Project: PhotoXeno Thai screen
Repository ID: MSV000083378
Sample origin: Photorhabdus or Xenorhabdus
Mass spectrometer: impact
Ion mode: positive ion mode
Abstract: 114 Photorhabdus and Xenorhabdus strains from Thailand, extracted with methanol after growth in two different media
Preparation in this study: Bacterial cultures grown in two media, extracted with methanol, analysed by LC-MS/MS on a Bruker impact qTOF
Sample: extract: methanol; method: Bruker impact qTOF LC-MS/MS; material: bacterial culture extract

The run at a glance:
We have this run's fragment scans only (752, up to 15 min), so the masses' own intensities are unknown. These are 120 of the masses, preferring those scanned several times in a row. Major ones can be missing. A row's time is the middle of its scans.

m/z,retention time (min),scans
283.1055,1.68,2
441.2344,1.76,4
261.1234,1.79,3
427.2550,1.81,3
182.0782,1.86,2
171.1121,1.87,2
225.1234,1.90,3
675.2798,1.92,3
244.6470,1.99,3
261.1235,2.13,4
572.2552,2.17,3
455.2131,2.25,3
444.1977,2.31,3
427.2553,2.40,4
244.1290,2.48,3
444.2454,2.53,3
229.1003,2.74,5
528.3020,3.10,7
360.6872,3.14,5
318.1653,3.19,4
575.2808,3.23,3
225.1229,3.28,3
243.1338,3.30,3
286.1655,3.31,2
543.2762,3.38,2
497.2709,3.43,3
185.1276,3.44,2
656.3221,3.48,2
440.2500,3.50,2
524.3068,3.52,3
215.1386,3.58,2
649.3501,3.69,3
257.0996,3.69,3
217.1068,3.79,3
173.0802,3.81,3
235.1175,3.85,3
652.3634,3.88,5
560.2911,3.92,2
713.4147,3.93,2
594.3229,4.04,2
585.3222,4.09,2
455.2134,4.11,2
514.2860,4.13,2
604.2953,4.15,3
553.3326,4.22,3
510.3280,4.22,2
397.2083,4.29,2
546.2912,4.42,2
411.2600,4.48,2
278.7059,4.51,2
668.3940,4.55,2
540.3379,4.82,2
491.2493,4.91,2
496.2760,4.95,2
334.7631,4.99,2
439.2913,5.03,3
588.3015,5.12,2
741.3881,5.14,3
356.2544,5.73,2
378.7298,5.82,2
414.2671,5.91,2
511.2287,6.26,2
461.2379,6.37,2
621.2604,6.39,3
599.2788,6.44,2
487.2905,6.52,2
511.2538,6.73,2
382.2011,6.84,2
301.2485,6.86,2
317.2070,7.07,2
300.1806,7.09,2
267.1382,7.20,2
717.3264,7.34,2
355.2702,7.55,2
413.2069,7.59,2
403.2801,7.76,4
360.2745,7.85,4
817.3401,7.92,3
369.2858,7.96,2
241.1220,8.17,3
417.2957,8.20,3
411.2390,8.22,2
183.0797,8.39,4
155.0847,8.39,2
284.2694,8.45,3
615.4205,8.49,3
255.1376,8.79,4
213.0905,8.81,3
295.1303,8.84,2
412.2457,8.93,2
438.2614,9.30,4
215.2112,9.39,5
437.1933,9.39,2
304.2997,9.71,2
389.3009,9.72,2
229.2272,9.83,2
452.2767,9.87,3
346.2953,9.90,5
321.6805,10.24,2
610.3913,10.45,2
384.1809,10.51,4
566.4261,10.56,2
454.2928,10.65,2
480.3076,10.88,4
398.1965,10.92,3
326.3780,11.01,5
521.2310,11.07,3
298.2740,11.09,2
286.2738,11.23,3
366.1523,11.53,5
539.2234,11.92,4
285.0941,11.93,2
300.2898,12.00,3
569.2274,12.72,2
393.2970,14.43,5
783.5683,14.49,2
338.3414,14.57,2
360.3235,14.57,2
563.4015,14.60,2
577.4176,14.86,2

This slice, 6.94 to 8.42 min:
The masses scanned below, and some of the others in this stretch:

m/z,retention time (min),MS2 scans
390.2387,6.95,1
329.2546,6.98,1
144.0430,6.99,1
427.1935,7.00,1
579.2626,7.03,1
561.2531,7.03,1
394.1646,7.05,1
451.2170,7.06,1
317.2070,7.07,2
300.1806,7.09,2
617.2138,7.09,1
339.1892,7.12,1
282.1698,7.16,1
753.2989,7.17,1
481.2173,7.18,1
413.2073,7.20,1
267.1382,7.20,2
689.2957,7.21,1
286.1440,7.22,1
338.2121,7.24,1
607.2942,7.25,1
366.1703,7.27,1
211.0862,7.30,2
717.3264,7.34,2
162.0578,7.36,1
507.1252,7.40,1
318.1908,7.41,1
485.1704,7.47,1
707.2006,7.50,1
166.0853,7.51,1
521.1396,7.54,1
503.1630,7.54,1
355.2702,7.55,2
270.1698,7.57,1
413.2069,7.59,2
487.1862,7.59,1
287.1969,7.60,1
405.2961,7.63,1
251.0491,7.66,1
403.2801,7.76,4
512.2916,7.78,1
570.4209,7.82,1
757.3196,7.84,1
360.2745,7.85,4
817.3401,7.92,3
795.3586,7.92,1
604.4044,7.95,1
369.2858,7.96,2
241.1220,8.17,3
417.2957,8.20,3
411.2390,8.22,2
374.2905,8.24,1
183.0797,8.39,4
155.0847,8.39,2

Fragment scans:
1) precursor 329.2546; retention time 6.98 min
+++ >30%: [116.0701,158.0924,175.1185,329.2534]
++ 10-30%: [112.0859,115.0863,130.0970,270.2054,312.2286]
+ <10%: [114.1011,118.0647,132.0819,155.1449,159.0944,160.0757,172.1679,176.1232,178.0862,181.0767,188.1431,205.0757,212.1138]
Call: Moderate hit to C10:0 N-Acyl Arginine, CCCCCCCCCC(=O)NC(CCCN=C(N)N)C(=O)O; C16H32N4O3 as [M+H]+. The formula is firmer than the structure.
Peak assignments:
- 112.0859 C5H10N3+
- 114.1011 C5H12N3+
- 115.0863 C5H11N2O+
- 116.0701 C5H10NO2+
- 130.0970 C5H12N3O+
- 158.0924 C6H12N3O2+
- 172.1679 C10H22NO+
- 175.1185 C6H15N4O2+
- 270.2054 C15H28NO3+ loss of CH5N3
- 312.2286 C16H30N3O3+ loss of NH3
- 329.2534 C16H33N4O3+ (precursor)

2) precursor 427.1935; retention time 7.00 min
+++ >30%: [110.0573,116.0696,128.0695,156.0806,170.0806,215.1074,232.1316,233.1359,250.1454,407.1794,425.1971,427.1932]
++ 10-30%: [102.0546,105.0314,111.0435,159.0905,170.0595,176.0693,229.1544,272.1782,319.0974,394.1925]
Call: Small ions: 116.0696 C5H10NO2+, 102.0546 C4H8NO2+. Tentative formulas, best first: C22H27N4O5+ 0.09. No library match.

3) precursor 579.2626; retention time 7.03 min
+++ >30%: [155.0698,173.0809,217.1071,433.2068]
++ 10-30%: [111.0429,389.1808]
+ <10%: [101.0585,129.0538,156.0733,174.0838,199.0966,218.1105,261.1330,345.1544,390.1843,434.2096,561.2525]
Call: Likely formula C26H42O14 ([M+H]+, ion C26H43O14+).
Peak assignments:
- 101.0585 C5H9O2+
- 111.0429 C6H7O2+
- 129.0538 C6H9O3+
- 155.0698 C8H11O3+
- 173.0809 C8H13O4+
- 199.0966 C10H15O4+
- 217.1071 C10H17O5+
- 261.1330 C12H21O6+
- 345.1544 C16H25O8+
- 389.1808 C18H29O9+
- 433.2068 C20H33O10+
- 561.2525 C26H41O13+ loss of H2O
Structure candidates for C26H42O14 [M+H]+, most likely first:
- O=C(O)CCCCC(=O)OCCOCCOC(=O)CCCCC(=O)OCCOCCOC(=O)CCCCC(=O)O (in silico): 0.18
- something else: 0.82

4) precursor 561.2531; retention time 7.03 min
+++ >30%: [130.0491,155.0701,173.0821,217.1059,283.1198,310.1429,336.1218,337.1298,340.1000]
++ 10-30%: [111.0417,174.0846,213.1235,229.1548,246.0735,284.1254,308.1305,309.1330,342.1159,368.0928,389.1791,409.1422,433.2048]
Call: No confident formula. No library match.

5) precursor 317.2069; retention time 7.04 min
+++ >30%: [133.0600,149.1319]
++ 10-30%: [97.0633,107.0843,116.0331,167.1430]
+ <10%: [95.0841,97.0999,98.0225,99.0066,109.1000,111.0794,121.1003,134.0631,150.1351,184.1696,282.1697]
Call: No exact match. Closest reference: FA 11:1 amide of asparagine ([M+H]+ 299.1965), shifted by +18.0106 (+H2O). (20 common, 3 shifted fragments) Ion formula C15H29N2O5+. Most simply water added: a hydrated form, or a less dehydrated ion of the same compound, position undetermined. The scaffold is a hypothesis.
Peak assignments:
- 95.0841 C7H11+
- 97.0633 C6H9O+
- 98.0225 C4H4NO2+
- 99.0066 C4H3O3+
- 107.0843 C8H11+
- 111.0794 C7H11O+
- 116.0331 C4H6NO3+
- 121.1003 C9H13+
- 133.0600 C4H9N2O3+
- 149.1319 C11H17+
- 167.1430 C11H19O+
- 184.1696 C11H22NO+
- 282.1697 C15H24NO4+ loss of H2O + NH3

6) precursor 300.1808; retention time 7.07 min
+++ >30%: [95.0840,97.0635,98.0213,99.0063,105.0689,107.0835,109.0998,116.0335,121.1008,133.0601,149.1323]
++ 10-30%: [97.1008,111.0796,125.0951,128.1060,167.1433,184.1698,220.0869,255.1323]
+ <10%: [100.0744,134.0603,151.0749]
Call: Tentative composition C15H26NO5+. This scan alone may not settle the call.
Peak assignments:
- 95.0840 C7H11+
- 97.0635 C6H9O+
- 97.1008 C7H13+
- 98.0213 C4H4NO2+
- 99.0063 C4H3O3+
- 100.0744 C5H10NO+
- 105.0689 C8H9+
- 107.0835 C8H11+
- 109.0998 C8H13+
- 111.0796 C7H11O+
- 116.0335 C4H6NO3+
- 121.1008 C9H13+
- 125.0951 C8H13O+
- 128.1060 C7H14NO+
- 134.0603 C8H8NO+
- 149.1323 C11H17+
- 151.0749 C9H11O2+
- 167.1433 C11H19O+
- 184.1698 C11H22NO+

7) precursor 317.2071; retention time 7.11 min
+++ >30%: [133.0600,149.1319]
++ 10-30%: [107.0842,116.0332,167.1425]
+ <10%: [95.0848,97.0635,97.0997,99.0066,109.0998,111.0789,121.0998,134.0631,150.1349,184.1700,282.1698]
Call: Tentative formulas, best first: C15H29N2O5+ 0.58. If right, neutral C15H28N2O5, [M+H]+. Assuming C15H29N2O5+: fragment formulas: 282.1698 C15H24NO4+, 184.1700 C11H22NO+, 167.1425 C11H19O+, 149.1319 C11H17+, 133.0600 C4H9N2O3+, 121.0998 C9H13+, 116.0332 C4H6NO3+, 111.0789 C7H11O+, 109.0998 C8H13+, 107.0842 C8H11+, 99.0066 C4H3O3+, 97.0997 C7H13+, 97.0635 C6H9O+, 95.0848 C7H11+. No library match.

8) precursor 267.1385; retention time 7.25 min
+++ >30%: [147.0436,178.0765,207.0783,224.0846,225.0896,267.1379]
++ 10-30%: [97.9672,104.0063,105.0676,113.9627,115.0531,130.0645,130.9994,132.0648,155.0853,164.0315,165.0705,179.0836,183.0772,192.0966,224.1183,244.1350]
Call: Tentative formulas, best first: C18H19O2+ 0.24. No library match.

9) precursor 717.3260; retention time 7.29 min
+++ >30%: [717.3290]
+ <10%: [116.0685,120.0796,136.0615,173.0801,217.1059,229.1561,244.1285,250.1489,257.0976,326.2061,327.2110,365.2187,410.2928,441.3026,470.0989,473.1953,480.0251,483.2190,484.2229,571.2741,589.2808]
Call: Mass differences fit C6H10O4 to 571.2741. Small ions: 116.0685 C5H10NO2+. No confident formula. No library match.

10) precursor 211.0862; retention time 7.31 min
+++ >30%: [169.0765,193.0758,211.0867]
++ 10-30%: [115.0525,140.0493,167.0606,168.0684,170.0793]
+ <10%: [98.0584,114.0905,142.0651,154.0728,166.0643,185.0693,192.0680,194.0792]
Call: C13H10N2O, [M+H]+: 1-acetyl beta carboline or an isomer (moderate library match). c1cccc2[nH]c3c(C(C)=O)nccc3c12.
Peak assignments:
- 166.0643 C12H8N+ loss of CH3NO
- 167.0606 C11H7N2+ loss of C2H4O
- 169.0765 C11H9N2+ loss of C2H2O
- 185.0693 C11H9N2O+ loss of C2H2
- 193.0758 C13H9N2+ loss of H2O
- 211.0867 C13H11N2O+ (precursor)

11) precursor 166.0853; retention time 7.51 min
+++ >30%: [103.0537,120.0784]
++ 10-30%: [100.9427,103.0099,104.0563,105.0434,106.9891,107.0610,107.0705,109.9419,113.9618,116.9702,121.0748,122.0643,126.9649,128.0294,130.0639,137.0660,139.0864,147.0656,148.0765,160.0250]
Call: Likely formula C9H11NO2 ([M+H]+, ion C9H12NO2+). Much of the strong signal is not assigned to this ion.

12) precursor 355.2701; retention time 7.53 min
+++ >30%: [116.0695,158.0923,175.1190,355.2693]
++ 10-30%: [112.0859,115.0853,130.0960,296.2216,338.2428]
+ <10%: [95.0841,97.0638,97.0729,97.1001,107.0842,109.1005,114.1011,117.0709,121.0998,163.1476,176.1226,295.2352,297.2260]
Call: Likely formula C18H34N4O3 ([M+H]+, ion C18H35N4O3+).
Peak assignments:
- 95.0841 C7H11+
- 97.0638 C6H9O+
- 97.1001 C7H13+
- 107.0842 C8H11+
- 109.1005 C8H13+
- 112.0859 C5H10N3+
- 114.1011 C5H12N3+
- 115.0853 C5H11N2O+
- 116.0695 C5H10NO2+
- 121.0998 C9H13+
- 130.0960 C5H12N3O+
- 158.0923 C6H12N3O2+
- 163.1476 C12H19+
- 175.1190 C6H15N4O2+
- 295.2352 C17H31N2O2+ loss of CH4N2O
- 296.2216 C17H30NO3+ loss of CH5N3
- 338.2428 C18H32N3O3+ loss of NH3
- 355.2693 C18H35N4O3+ (precursor)

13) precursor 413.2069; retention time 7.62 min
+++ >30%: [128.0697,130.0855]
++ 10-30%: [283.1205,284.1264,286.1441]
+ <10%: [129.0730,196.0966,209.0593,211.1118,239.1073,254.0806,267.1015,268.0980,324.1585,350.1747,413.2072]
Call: Tentative formulas, best first: C23H29N2O5+ 0.62; C20H33N2O5S+ 0.37. If right, neutral C23H28N2O5, [M+H]+. Assuming C23H29N2O5+: assigned ions: 350.1747 C22H24NO3+, 324.1585 C20H22NO3+, 286.1441 C17H20NO3+, 284.1264 C17H18NO3+, 283.1205 C20H15N2+, 268.0980 C16H14NO3+, 267.1015 C17H15O3+, 254.0806 C15H12NO3+, 239.1073 C16H15O2+, 211.1118 C15H15O+, 209.0593 C14H9O2+, 196.0966 C10H14NO3+, 130.0855 C6H12NO2+, 128.0697 C6H10NO2+. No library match.

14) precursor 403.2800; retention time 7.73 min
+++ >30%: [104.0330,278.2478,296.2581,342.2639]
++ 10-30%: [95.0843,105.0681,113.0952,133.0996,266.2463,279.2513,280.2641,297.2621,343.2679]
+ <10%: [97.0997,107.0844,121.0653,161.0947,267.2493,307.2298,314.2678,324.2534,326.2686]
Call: Small ions: 104.0330 C3H6NO3+, 97.0997 C7H13+. Tentative formulas, best first: C20H39N2O6+ 0.11. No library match.

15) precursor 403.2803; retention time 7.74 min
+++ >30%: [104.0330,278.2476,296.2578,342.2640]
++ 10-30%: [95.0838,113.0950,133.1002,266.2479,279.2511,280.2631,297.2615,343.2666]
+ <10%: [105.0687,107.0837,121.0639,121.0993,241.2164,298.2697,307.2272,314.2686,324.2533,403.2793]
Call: Small ions: 104.0330 C3H6NO3+. Tentative formulas, best first: C20H39N2O6+ 0.09. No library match.

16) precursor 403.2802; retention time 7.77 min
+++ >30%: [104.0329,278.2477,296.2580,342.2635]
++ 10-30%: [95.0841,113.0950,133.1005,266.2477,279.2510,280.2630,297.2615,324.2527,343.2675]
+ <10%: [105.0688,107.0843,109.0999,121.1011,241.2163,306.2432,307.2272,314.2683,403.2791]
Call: Small ions: 121.1011 C9H13+, 104.0329 C3H6NO3+. Tentative formulas, best first: C20H39N2O6+ 0.10. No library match.

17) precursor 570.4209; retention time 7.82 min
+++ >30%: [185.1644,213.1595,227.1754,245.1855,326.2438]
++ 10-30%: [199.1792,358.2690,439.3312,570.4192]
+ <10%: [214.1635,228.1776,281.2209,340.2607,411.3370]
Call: Likely formula C29H55N5O6 ([M+H]+, ion C29H56N5O6+). Class: Carboxylic acids and derivatives.
Peak assignments:
- 185.1644 C10H21N2O+
- 199.1792 C11H23N2O+
- 213.1595 C11H21N2O2+
- 245.1855 C12H25N2O3+
- 281.2209 C16H29N2O2+
- 326.2438 C17H32N3O3+
- 340.2607 C18H34N3O3+
- 358.2690 C18H36N3O4+
- 411.3370 C27H43N2O+
- 439.3312 C28H43N2O2+
- 570.4192 C29H56N5O6+ (precursor)

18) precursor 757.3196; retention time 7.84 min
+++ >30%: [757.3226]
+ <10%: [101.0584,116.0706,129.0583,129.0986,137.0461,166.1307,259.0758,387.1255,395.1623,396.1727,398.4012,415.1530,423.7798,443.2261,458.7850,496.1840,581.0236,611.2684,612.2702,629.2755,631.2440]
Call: Mass differences fit C6H10O4 to 611.2684. Small ions: 116.0706 C5H10NO2+. No confident formula. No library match.

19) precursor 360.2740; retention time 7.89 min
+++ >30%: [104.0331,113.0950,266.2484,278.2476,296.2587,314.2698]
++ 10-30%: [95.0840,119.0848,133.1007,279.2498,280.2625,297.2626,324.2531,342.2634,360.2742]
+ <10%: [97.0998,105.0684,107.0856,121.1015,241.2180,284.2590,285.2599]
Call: Likely formula C19H37NO5 ([M+H]+, ion C19H38NO5+).
Peak assignments:
- 95.0840 C7H11+
- 97.0998 C7H13+
- 104.0331 C3H6NO3+
- 105.0684 C8H9+
- 107.0856 C8H11+
- 113.0950 C7H13O+
- 119.0848 C9H11+
- 121.1015 C9H13+
- 133.1007 C10H13+
- 266.2484 C17H32NO+ loss of C2H6O4
- 278.2476 C18H32NO+
- 280.2625 C18H34NO+ loss of CH4O4
- 284.2590 C17H34NO2+ loss of C2H4O3
- 296.2587 C18H34NO2+ loss of CH2O2 + H2O
- 314.2698 C18H36NO3+ loss of CH2O2
- 324.2531 C19H34NO3+ loss of 2 H2O
- 342.2634 C19H36NO4+ loss of H2O
- 360.2742 C19H38NO5+ (precursor)
Structure candidates for C19H37NO5 [M+H]+, most likely first:
- 2-amino-3-hydroxy-2-(hydroxymethyl)-12-oxooctadecanoic acid, CCCCCCC(=O)CCCCCCCCC(O)C(N)(CO)C(=O)O: 0.43
- CCCCCCCCCCCC=CCC(O)C(O)C(N)(CO)C(=O)O (in silico): 0.03
- something else: 0.54

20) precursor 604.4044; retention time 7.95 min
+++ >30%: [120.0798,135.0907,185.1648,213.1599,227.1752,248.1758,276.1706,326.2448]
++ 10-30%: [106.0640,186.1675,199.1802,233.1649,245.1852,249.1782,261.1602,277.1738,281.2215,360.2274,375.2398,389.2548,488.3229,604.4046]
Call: Likely formula C32H53N5O6 ([M+H]+, ion C32H54N5O6+).
Peak assignments:
- 106.0640 C7H8N+
- 135.0907 C8H11N2+
- 185.1648 C10H21N2O+
- 199.1802 C11H23N2O+
- 213.1599 C11H21N2O2+
- 227.1752 C12H23N2O2+
- 233.1649 C14H21N2O+
- 245.1852 C12H25N2O3+
- 248.1758 C14H22N3O+
- 360.2274 C20H30N3O3+
- 375.2398 C20H31N4O3+
- 389.2548 C21H33N4O3+
- 604.4046 C32H54N5O6+ (precursor)

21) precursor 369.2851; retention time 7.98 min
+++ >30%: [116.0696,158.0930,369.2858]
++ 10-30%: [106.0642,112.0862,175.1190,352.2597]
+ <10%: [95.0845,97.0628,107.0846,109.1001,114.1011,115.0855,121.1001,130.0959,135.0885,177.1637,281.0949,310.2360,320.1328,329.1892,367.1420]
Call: Likely formula C19H36N4O3 ([M+H]+, ion C19H37N4O3+). Class: Carboxylic acids and derivatives.
Peak assignments:
- 95.0845 C7H11+
- 106.0642 C7H8N+
- 107.0846 C8H11+
- 109.1001 C8H13+
- 112.0862 C5H10N3+
- 114.1011 C5H12N3+
- 115.0855 C5H11N2O+
- 116.0696 C5H10NO2+
- 121.1001 C9H13+
- 130.0959 C5H12N3O+
- 175.1190 C6H15N4O2+
- 177.1637 C13H21+
- 310.2360 C18H32NO3+ loss of CH5N3
- 352.2597 C19H34N3O3+ loss of NH3
- 369.2858 C19H37N4O3+ (precursor)

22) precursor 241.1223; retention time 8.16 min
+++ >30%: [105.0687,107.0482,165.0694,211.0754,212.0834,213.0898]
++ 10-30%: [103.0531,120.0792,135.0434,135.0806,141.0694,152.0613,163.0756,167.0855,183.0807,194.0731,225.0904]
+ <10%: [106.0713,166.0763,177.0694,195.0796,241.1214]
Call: Mass differences fit C2H4 to 213.0898, C6H6 to 163.0756. Tentative formulas, best first: C16H17O2+ 0.75. Assuming C16H17O2+: peaks explained: 225.0904 C15H13O2+, 213.0898 C14H13O2+, 211.0754 C14H11O2+, 195.0796 C14H11O+, 183.0807 C13H11O+, 177.0694 C14H9+, 167.0855 C13H11+, 165.0694 C13H9+, 163.0756 C10H11O2+, 141.0694 C11H9+, 135.0806 C9H11O+, 135.0434 C8H7O2+, 107.0482 C7H7O+, 105.0687 C8H9+, 103.0531 C8H7+. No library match. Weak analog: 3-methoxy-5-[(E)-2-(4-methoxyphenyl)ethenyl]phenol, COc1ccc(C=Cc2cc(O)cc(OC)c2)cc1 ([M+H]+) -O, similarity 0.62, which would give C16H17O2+.

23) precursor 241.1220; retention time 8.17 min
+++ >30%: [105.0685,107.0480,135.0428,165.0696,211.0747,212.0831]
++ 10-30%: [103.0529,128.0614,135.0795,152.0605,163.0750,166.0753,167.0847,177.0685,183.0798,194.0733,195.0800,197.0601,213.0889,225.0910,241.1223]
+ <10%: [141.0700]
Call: Tentative composition C16H17O2+. May be an in-source fragment.
Peak assignments:
- 103.0529 C8H7+
- 105.0685 C8H9+
- 107.0480 C7H7O+
- 135.0428 C8H7O2+
- 135.0795 C9H11O+
- 141.0700 C11H9+
- 163.0750 C10H11O2+ loss of C6H6
- 165.0696 C13H9+ loss of C3H8O2
- 167.0847 C13H11+ loss of C3H6O2
- 177.0685 C14H9+
- 183.0798 C13H11O+ loss of C3H6O
- 195.0800 C14H11O+ loss of C2H6O
- 197.0601 C13H9O2+ loss of C3H8
- 211.0747 C14H11O2+ loss of C2H6
- 225.0910 C15H13O2+ loss of CH4
- 241.1223 C16H17O2+ (precursor)

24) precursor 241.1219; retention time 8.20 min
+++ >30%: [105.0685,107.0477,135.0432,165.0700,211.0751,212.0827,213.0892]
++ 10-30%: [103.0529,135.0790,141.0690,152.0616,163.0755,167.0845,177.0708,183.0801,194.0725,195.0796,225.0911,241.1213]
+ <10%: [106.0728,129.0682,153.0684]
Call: Tentative composition C16H17O2+. May be an in-source fragment.
Peak assignments:
- 103.0529 C8H7+
- 105.0685 C8H9+
- 107.0477 C7H7O+
- 129.0682 C10H9+
- 135.0432 C8H7O2+
- 135.0790 C9H11O+
- 141.0690 C11H9+
- 153.0684 C12H9+ loss of C4H8O2
- 163.0755 C10H11O2+ loss of C6H6
- 165.0700 C13H9+ loss of C3H8O2
- 167.0845 C13H11+ loss of C3H6O2
- 177.0708 C14H9+
- 183.0801 C13H11O+ loss of C3H6O
- 195.0796 C14H11O+ loss of C2H6O
- 211.0751 C14H11O2+ loss of C2H6
- 213.0892 C14H13O2+ loss of C2H4
- 225.0911 C15H13O2+ loss of CH4
- 241.1213 C16H17O2+ (precursor)

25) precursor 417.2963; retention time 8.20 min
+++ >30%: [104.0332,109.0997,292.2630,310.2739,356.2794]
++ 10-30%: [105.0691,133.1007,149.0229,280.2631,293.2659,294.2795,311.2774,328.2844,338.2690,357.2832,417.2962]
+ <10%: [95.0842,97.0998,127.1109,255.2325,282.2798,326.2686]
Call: Likely formula C21H40N2O6 ([M+H]+, ion C21H41N2O6+).
Peak assignments:
- 95.0842 C7H11+
- 97.0998 C7H13+
- 104.0332 C3H6NO3+
- 105.0691 C8H9+
- 109.0997 C8H13+
- 127.1109 C8H15O+
- 133.1007 C10H13+
- 149.0229 C8H5O3+
- 255.2325 C16H31O2+
- 280.2631 C18H34NO+
- 282.2798 C18H36NO+
- 292.2630 C19H34NO+
- 294.2795 C19H36NO+
- 310.2739 C19H36NO2+
- 326.2686 C19H36NO3+ loss of C2H5NO3
- 328.2844 C19H38NO3+ loss of C2H3NO3
- 338.2690 C20H36NO3+ loss of CH5NO3
- 356.2794 C20H38NO4+ loss of CH3NO2
- 417.2962 C21H41N2O6+ (precursor)

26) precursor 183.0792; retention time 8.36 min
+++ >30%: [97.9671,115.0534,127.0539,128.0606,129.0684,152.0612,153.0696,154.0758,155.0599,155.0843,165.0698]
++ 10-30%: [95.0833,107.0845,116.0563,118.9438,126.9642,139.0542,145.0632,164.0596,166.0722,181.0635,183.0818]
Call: Ion formula C13H11O+; adduct and structure open.
Peak assignments:
- 115.0534 C9H7+ loss of C4H4O
- 127.0539 C10H7+ loss of C3H4O
- 129.0684 C10H9+ loss of C3H2O
- 139.0542 C11H7+ loss of C2H4O
- 145.0632 C10H9O+ loss of C3H2
- 153.0696 C12H9+ loss of CH2O
- 155.0843 C12H11+ loss of CO
- 165.0698 C13H9+ loss of H2O

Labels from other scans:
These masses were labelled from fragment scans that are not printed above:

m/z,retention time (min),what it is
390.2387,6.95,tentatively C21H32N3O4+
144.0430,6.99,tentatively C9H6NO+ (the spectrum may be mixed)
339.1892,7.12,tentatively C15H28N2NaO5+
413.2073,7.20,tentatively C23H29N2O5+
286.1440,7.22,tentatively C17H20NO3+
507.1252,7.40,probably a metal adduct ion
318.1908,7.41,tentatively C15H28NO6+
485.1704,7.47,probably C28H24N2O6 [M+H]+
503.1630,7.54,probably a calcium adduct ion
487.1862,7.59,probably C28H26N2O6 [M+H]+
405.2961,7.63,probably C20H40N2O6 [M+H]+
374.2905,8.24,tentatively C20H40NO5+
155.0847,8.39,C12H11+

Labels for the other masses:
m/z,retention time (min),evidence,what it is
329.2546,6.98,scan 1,"tentatively C10:0 N-Acyl Arginine or an isomer, C16H32N4O3 [M+H]+"
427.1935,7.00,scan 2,unknown
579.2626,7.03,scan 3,probably C26H42O14 [M+H]+
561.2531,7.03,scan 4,unknown
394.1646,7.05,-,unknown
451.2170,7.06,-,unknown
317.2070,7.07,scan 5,C15H29N2O5+
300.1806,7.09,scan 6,tentatively C15H26NO5+
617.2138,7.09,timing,probably [M+K]+ of the molecule that gives 579.2626 (C26H42O14)
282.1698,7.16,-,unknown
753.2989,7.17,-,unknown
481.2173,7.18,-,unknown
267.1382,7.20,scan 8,unknown
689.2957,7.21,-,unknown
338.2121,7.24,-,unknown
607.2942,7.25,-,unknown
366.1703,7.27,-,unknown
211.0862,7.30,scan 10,"tentatively 1-acetyl beta carboline or an isomer, C13H10N2O [M+H]+"
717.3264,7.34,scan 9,unknown
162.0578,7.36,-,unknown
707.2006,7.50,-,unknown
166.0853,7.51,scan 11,probably C9H11NO2 [M+H]+ (the spectrum may be mixed)
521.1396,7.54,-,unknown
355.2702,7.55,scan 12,probably C18H34N4O3 [M+H]+
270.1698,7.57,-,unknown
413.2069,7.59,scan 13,unknown
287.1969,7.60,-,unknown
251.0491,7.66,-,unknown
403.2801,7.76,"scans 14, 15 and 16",unknown
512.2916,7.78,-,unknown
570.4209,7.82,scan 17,probably C29H55N5O6 [M+H]+
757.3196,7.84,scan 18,unknown
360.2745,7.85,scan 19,probably C19H37NO5 [M+H]+
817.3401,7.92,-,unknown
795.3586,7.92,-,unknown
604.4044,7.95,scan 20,probably C32H53N5O6 [M+H]+
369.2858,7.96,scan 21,probably C19H36N4O3 [M+H]+
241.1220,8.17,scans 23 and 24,tentatively C16H17O2+
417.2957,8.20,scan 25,probably C21H40N2O6 [M+H]+
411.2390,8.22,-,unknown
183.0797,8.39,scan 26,C13H11O+

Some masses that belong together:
- At 7.03 min, 2 masses probably come from one molecule, C26H42O14: 579.2626 [M+H]+ and 617.2138 [M+K]+.